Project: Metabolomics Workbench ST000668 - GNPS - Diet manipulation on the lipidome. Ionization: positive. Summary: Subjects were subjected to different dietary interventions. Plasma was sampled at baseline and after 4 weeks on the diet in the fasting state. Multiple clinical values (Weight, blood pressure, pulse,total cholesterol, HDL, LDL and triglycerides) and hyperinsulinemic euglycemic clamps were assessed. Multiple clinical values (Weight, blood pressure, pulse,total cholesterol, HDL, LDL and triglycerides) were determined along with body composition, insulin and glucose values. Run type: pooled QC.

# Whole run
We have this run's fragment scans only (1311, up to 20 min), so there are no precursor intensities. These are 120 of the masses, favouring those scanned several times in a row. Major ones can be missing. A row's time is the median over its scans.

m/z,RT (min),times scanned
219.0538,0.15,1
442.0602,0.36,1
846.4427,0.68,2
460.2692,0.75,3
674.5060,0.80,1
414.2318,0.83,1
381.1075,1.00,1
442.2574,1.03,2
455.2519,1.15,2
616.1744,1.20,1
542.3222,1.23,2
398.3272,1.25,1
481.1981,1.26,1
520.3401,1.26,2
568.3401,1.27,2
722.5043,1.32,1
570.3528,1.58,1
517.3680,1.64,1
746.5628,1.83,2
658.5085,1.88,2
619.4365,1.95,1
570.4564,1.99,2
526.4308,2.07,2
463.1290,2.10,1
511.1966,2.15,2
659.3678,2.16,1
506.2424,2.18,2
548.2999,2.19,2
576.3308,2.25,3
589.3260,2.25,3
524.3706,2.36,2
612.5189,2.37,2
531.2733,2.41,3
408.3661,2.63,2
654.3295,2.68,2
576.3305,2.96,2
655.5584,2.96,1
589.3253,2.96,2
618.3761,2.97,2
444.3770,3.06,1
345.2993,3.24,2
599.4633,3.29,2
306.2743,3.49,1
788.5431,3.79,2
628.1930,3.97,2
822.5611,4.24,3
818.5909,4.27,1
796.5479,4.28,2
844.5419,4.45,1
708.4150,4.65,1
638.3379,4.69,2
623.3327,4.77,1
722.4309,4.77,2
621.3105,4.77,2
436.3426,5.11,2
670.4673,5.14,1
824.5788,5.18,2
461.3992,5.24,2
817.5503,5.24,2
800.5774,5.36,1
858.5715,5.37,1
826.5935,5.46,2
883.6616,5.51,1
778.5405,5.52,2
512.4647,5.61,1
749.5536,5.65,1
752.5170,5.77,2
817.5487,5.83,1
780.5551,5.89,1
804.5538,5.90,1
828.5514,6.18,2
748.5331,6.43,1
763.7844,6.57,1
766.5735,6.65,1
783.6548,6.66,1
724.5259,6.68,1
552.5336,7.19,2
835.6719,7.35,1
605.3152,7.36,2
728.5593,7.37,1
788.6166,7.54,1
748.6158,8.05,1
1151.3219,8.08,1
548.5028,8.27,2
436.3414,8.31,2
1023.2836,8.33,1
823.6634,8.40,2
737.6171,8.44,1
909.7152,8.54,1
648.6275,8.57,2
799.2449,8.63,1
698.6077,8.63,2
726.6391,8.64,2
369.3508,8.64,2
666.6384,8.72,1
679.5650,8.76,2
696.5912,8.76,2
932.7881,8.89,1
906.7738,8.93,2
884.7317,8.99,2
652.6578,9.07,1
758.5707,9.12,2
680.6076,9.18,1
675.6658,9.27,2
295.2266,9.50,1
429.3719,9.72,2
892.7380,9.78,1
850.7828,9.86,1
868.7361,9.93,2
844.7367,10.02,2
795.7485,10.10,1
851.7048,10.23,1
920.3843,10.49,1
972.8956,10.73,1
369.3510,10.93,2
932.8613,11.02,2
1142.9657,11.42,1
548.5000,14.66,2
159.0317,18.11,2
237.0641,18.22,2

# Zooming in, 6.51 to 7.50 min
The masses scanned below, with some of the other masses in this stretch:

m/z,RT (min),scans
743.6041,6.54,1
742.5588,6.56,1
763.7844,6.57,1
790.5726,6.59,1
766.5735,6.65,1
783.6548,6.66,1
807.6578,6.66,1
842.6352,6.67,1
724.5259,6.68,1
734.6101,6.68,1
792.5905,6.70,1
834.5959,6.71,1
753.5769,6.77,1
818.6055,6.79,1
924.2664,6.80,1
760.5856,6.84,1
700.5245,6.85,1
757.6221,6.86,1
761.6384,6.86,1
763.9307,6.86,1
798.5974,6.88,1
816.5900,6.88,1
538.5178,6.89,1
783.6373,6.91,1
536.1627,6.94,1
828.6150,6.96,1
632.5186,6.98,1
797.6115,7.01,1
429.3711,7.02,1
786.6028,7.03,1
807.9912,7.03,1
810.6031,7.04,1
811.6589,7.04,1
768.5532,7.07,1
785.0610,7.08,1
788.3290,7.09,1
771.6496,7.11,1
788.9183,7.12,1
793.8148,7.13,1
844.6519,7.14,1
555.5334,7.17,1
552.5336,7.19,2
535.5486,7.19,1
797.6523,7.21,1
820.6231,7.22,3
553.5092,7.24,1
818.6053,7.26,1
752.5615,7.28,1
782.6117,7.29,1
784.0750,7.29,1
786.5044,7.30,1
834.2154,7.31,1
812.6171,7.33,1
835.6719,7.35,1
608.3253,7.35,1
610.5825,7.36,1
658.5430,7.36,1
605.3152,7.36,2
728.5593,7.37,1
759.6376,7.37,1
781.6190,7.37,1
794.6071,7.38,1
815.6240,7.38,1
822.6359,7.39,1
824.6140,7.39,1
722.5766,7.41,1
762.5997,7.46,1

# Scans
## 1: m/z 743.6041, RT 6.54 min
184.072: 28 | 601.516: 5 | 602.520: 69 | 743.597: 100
Ranked ion formulas (unconfirmed): C42H84N2O6P+ 0.55.

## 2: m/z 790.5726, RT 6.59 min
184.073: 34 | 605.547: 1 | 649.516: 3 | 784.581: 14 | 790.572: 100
[M+H]+ of PC O-38:7, C46H80NO7P (rule-based lipid annotation).
Peak assignments:
  m/z 790.572 C46H81NO7P+ (precursor)
  m/z 184.073 C5H15NO4P+

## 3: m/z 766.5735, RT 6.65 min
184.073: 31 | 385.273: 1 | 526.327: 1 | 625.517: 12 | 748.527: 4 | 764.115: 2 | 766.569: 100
Lipid: PC O-36:5 (C44H80NO7P, [M+H]+). Only the total of carbons and double bonds is known.
Peak assignments:
  m/z 766.569 C44H81NO7P+ (precursor)
  m/z 526.327 C28H49NO6P+
  m/z 184.073 C5H15NO4P+

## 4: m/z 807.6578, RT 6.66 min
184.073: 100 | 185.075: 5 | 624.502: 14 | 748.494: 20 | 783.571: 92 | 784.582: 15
Ion formula probably C44H92N2O8P+.

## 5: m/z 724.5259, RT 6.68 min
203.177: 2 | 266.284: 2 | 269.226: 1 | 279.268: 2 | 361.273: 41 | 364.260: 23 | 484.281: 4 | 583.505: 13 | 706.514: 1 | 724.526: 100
The ion is C41H75NO7P+. Confidence 1.00.
Peak assignments:
  m/z 724.526 C41H75NO7P+ (precursor)
  m/z 583.505 C39H67O3+
  m/z 484.281 C25H43NO6P+
  m/z 361.273 C23H37O3+
  m/z 279.268 C19H35O+
  m/z 266.284 C18H36N+

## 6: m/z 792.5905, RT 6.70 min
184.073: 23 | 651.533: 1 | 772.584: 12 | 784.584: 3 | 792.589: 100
ether phosphatidylcholine; PC O-38:6; C46H82NO7P; [M+H]+.
Peak assignments:
  m/z 792.589 C46H83NO7P+ (precursor)
  m/z 184.073 C5H15NO4P+

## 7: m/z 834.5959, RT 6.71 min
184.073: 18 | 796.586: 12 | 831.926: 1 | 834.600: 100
Ion C48H85NO8P+, likely [M+H]+ of C48H84NO8P; structure open. Confidence 0.81. Class: Glycerophospholipids.
Peak assignments:
  m/z 834.600 C48H85NO8P+ (precursor)
  m/z 796.586 C45H83NO8P+ (loss of C3H2)
  m/z 184.073 C5H15NO4P+

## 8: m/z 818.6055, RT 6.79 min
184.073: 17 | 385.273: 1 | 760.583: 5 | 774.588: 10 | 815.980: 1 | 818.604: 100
Level 3: PC O-40:7 | C48H84NO7P | [M+H]+.
Peak assignments:
  m/z 818.604 C48H85NO7P+ (precursor)
  m/z 774.588 C47H83O6P+•
  m/z 184.073 C5H15NO4P+

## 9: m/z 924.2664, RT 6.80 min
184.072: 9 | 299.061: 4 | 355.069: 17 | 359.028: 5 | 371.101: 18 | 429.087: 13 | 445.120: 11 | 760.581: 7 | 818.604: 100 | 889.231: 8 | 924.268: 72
Reads as siloxane background ion. This scan alone may not settle the call. Confidence 0.93.

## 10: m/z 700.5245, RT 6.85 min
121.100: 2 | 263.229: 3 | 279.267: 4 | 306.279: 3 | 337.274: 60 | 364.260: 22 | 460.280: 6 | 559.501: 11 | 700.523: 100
The ion is C39H75NO7P+. Confidence 1.00.
Peak assignments:
  m/z 700.523 C39H75NO7P+ (precursor)
  m/z 460.280 C23H43NO6P+
  m/z 337.274 C21H37O3+
  m/z 306.279 C20H36NO+
  m/z 279.267 C19H35O+

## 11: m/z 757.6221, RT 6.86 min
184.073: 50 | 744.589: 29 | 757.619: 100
[M+H]+ of SM 38:2;O2, C43H85N2O6P (rule-based lipid annotation). Sum composition; the individual chains are not resolved.
Peak assignments:
  m/z 757.619 C43H86N2O6P+ (precursor)
  m/z 184.073 C5H15NO4P+

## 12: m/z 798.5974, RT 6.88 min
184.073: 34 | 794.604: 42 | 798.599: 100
Ion formula probably C45H85NO8P+.

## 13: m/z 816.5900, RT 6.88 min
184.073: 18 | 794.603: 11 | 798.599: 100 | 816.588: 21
Ion formula probably C48H83NO7P+. This scan alone may not settle the call. Some main peaks are unassigned, so the spectrum may be mixed.

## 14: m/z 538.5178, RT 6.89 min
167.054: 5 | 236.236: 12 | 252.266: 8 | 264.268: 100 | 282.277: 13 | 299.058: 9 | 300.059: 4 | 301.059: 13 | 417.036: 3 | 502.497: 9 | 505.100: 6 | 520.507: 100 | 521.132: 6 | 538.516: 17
The fragments point to ceramide: Cer 18:1;O2/16:0, C34H67NO3, [M+H]+.
Peak assignments:
  m/z 538.516 C34H68NO3+ (precursor)
  m/z 520.507 C34H66NO2+ (loss of H2O)
  m/z 502.497 C34H64NO+ (loss of 2 H2O)
  m/z 282.277 C18H36NO+
  m/z 264.268 C18H34N+
  m/z 236.236 C16H30N+

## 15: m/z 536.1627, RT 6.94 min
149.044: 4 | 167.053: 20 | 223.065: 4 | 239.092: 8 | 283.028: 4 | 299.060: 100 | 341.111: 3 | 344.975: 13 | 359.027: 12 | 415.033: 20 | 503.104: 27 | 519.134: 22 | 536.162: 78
Reads as siloxane background ion. Confidence 0.95.

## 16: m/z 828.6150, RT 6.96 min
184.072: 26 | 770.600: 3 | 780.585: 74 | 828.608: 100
A weak lead: PC 38:3;O, C46H86NO9P, [M+H]+. This scan alone may not settle the call. Confidence 0.63.
Peak assignments:
  m/z 828.608 C46H87NO9P+ (precursor)
  m/z 780.585 C45H83NO7P+ (loss of CH4O2)
  m/z 770.600 C44H85NO7P+ (loss of C2H2O2)
  m/z 184.072 C5H15NO4P+

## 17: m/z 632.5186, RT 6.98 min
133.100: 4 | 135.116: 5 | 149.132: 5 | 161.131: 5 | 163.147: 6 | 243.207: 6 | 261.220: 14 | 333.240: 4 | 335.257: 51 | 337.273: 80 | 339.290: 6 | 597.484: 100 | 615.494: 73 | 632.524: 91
Ion C39H70NO5+, likely [M+NH4]+ of C39H66O5; structure open. Confidence 0.99. Class: Glycerolipids.
Peak assignments:
  m/z 632.524 C39H70NO5+ (precursor)
  m/z 615.494 C39H67O5+ (loss of NH3)
  m/z 597.484 C39H65O4+ (loss of H2O + NH3)
  m/z 339.290 C21H39O3+
  m/z 337.273 C21H37O3+
  m/z 335.257 C21H35O3+
  m/z 333.240 C21H33O3+
  m/z 261.220 C18H29O+
  m/z 163.147 C12H19+
  m/z 161.131 C12H17+
  m/z 149.132 C11H17+
  m/z 135.116 C10H15+
  m/z 133.100 C10H13+

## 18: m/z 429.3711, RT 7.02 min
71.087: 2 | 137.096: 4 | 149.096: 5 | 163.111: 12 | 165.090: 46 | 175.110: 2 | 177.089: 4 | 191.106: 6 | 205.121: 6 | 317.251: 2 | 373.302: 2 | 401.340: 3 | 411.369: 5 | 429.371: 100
The ion is C29H49O2+. Confidence 0.99. Class: Prenol lipids.
Peak assignments:
  m/z 429.371 C29H49O2+ (precursor)
  m/z 401.340 C27H45O2+ (loss of C2H4)
  m/z 205.121 C13H17O2+
  m/z 191.106 C12H15O2+
  m/z 165.090 C10H13O2+
  m/z 163.111 C11H15O+
  m/z 149.096 C10H13O+
  m/z 137.096 C9H13O+
Ranked candidates:
  Cc1c(C)c2c(c(C)c1O)C=CC(C)(CCCC(C)CCCC(C)CCCC(C)C)O2 as [M+H]+ (0.12)
  Tocopherylquinone, CC1=C(C)C(=O)C(CCC(C)(O)CCCC(C)CCCC(C)CCCC(C)C)=C(C)C1=O as [M+H-H2O]+ (0.09)
  Cc1c(C)c2c(c(C)c1O)CCC(C)(CCCC(C)CCCC(C)CCCC(C)(C)O)O2 as [M+H-H2O]+ (0.04)
  13-hydroxy-alpha-tocopherol, Cc1c(C)c2c(c(C)c1O)CCC(C)(CCCC(C)CCCC(C)CCCC(C)CO)O2 as [M+H-H2O]+ (0.03)
  other (0.72)

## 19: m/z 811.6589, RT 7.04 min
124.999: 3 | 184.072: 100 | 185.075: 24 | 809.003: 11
Ion formula probably C47H90N2O6P+. The selected precursor is its M+2 isotope peak. Confidence 0.51.

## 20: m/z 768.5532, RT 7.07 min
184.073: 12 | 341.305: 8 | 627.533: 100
The ion is C43H79NO8P+. Confidence 0.99.
Peak assignments:
  m/z 627.533 C41H71O4+
  m/z 341.305 C21H41O3+
  m/z 184.073 C5H15NO4P+

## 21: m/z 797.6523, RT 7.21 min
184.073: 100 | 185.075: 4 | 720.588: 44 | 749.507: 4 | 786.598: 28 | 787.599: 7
The ion is C46H90N2O6P+. Confidence 0.97. Class: Sphingolipids.
Peak assignments:
  m/z 720.588 C43H81N2O4P+•
  m/z 184.073 C5H15NO4P+

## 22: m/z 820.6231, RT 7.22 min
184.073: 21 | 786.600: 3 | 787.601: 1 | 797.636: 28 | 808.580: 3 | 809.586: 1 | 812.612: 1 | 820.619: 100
[M+H]+ of PC O-40:6, C48H86NO7P (rule-based lipid annotation). Sum composition; the individual chains are not resolved.
Peak assignments:
  m/z 820.619 C48H87NO7P+ (precursor)
  m/z 184.073 C5H15NO4P+

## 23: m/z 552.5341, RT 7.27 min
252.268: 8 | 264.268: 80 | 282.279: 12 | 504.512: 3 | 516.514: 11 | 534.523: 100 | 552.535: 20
Lipid: Cer 18:1;O2/17:0 (C35H69NO3, [M+H]+).
Peak assignments:
  m/z 552.535 C35H70NO3+ (precursor)
  m/z 534.523 C35H68NO2+ (loss of H2O)
  m/z 516.514 C35H66NO+ (loss of 2 H2O)
  m/z 282.279 C18H36NO+
  m/z 264.268 C18H34N+
  m/z 252.268 C17H34N+

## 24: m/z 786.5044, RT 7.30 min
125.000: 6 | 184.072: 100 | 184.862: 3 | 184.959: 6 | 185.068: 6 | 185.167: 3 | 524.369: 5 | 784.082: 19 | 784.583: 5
Precursor ion composition C45H73NO8P+; no structure assigned.
Peak assignments:
  m/z 184.072 C5H15NO4P+
  m/z 125.000 C2H6O4P+

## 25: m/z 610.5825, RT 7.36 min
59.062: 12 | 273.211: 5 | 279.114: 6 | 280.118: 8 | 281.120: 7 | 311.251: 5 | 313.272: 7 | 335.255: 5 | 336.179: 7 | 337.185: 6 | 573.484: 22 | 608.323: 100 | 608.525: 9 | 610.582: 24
Reads as inorganic or metal-containing ion. This scan alone may not settle the call. Confidence 0.53.

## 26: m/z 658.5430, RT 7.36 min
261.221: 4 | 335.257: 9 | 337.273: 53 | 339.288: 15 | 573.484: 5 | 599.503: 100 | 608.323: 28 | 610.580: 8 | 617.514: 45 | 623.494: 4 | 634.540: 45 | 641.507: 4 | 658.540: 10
The ion is C41H72NO5+. Confidence 1.00. Class: Glycerolipids.
Peak assignments:
  m/z 658.540 C41H72NO5+ (precursor)
  m/z 617.514 C39H69O5+ (loss of C2H3N)
  m/z 599.503 C39H67O4+ (loss of C2H5NO)
  m/z 573.484 C37H65O4+ (loss of C4H7NO)
  m/z 339.288 C21H39O3+
  m/z 337.273 C21H37O3+
  m/z 335.257 C21H35O3+

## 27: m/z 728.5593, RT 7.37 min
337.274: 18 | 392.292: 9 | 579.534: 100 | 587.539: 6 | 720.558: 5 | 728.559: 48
The ion is C41H79NO7P+. Confidence 0.99.
Peak assignments:
  m/z 728.559 C41H79NO7P+ (precursor)
  m/z 587.539 C39H71O3+
  m/z 579.534 C37H71O4+
  m/z 337.274 C21H37O3+

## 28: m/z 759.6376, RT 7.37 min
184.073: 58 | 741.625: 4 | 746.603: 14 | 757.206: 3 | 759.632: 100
SM 38:1;O2, C43H87N2O6P, [M+H]+; sphingomyelin by its class-specific fragments.
Peak assignments:
  m/z 759.632 C43H88N2O6P+ (precursor)
  m/z 741.625 C43H86N2O5P+ (loss of H2O)
  m/z 184.073 C5H15NO4P+

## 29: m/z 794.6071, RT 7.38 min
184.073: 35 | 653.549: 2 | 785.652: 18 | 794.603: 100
ether phosphatidylcholine; PC O-38:5; C46H84NO7P; [M+H]+.
Peak assignments:
  m/z 794.603 C46H85NO7P+ (precursor)
  m/z 184.073 C5H15NO4P+

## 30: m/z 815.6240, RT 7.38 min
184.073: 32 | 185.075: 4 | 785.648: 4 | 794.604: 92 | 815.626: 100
Ion formula probably C45H88N2O8P+. This scan alone may not settle the call.

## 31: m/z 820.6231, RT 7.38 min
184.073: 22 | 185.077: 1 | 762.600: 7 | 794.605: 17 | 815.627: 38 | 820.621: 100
Lipid: PC O-40:6 (C48H86NO7P, [M+H]+). Sum composition; the individual chains are not resolved.
Peak assignments:
  m/z 820.621 C48H87NO7P+ (precursor)
  m/z 794.605 C46H85NO7P+ (loss of C2H2)
  m/z 184.073 C5H15NO4P+

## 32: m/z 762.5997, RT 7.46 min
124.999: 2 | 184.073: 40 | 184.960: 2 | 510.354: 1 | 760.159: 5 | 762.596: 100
Lipid: PC 34:0 (C42H84NO8P, [M+H]+). Only the total of carbons and double bonds is known.
Peak assignments:
  m/z 762.596 C42H85NO8P+ (precursor)
  m/z 184.073 C5H15NO4P+

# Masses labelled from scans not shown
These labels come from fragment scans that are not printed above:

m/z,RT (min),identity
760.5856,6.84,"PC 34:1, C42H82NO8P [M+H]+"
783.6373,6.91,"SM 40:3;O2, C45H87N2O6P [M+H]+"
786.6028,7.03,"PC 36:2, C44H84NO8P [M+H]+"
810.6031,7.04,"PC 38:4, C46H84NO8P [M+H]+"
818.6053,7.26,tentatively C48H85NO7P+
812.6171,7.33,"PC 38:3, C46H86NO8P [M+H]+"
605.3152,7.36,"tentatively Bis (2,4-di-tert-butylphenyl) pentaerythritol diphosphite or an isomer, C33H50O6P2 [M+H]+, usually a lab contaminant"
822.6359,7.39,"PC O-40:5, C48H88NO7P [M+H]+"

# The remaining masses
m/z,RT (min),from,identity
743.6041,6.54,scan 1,unassigned
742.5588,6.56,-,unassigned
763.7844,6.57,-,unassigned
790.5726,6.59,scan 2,"PC O-38:7, C46H80NO7P [M+H]+"
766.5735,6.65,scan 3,"PC O-36:5, C44H80NO7P [M+H]+"
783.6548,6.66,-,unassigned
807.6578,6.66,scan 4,tentatively C44H92N2O8P+
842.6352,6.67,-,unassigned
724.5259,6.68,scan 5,C41H75NO7P+
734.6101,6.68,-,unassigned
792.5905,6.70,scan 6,"PC O-38:6, C46H82NO7P [M+H]+"
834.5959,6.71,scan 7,probably C48H84NO8P [M+H]+
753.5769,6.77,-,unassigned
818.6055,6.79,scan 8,"PC O-40:7, C48H84NO7P [M+H]+"
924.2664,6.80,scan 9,probably a siloxane background ion
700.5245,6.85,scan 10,C39H75NO7P+
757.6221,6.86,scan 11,"SM 38:2;O2, C43H85N2O6P [M+H]+"
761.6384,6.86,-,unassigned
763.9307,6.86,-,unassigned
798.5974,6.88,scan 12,tentatively C45H85NO8P+
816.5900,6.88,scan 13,tentatively C48H83NO7P+ (the spectrum may be mixed)
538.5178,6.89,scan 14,"Cer 18:1;O2/16:0, C34H67NO3 [M+H]+"
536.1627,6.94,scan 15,probably a siloxane background ion
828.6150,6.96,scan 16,"tentatively PC 38:3;O, C46H86NO9P [M+H]+"
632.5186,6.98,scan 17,probably C39H66O5 [M+NH4]+
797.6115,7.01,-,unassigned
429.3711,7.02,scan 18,C29H49O2+
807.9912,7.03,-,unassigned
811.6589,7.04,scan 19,perhaps an isotope peak of C47H90N2O6P+
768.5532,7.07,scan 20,C43H79NO8P+
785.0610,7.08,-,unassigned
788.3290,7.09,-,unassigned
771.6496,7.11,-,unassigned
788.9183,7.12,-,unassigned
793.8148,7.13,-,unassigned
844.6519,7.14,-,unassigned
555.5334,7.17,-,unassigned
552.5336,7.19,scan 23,"Cer 18:1;O2/17:0, C35H69NO3 [M+H]+"
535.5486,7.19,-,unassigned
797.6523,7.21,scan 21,C46H90N2O6P+
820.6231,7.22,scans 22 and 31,"PC O-40:6, C48H86NO7P [M+H]+"
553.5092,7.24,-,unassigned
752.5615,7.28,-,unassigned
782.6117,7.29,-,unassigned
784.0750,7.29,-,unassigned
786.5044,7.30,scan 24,C45H73NO8P+
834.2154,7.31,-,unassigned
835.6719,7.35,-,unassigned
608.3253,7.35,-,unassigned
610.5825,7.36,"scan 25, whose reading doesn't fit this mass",unassigned
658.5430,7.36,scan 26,C41H72NO5+
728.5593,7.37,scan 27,C41H79NO7P+
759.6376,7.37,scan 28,"SM 38:1;O2, C43H87N2O6P [M+H]+"
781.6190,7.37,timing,probably [M+Na]+ of the molecule that gives 759.6376 (SM 38:1;O2)
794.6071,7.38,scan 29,"PC O-38:5, C46H84NO7P [M+H]+"
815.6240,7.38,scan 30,tentatively C45H88N2O8P+
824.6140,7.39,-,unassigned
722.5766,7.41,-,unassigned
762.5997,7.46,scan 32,"PC 34:0, C42H84NO8P [M+H]+"

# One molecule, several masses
- At 7.37 min, 2 masses probably come from one molecule, SM 38:1;O2 (C43H87N2O6P): 759.6376 [M+H]+ and 781.6190 [M+Na]+.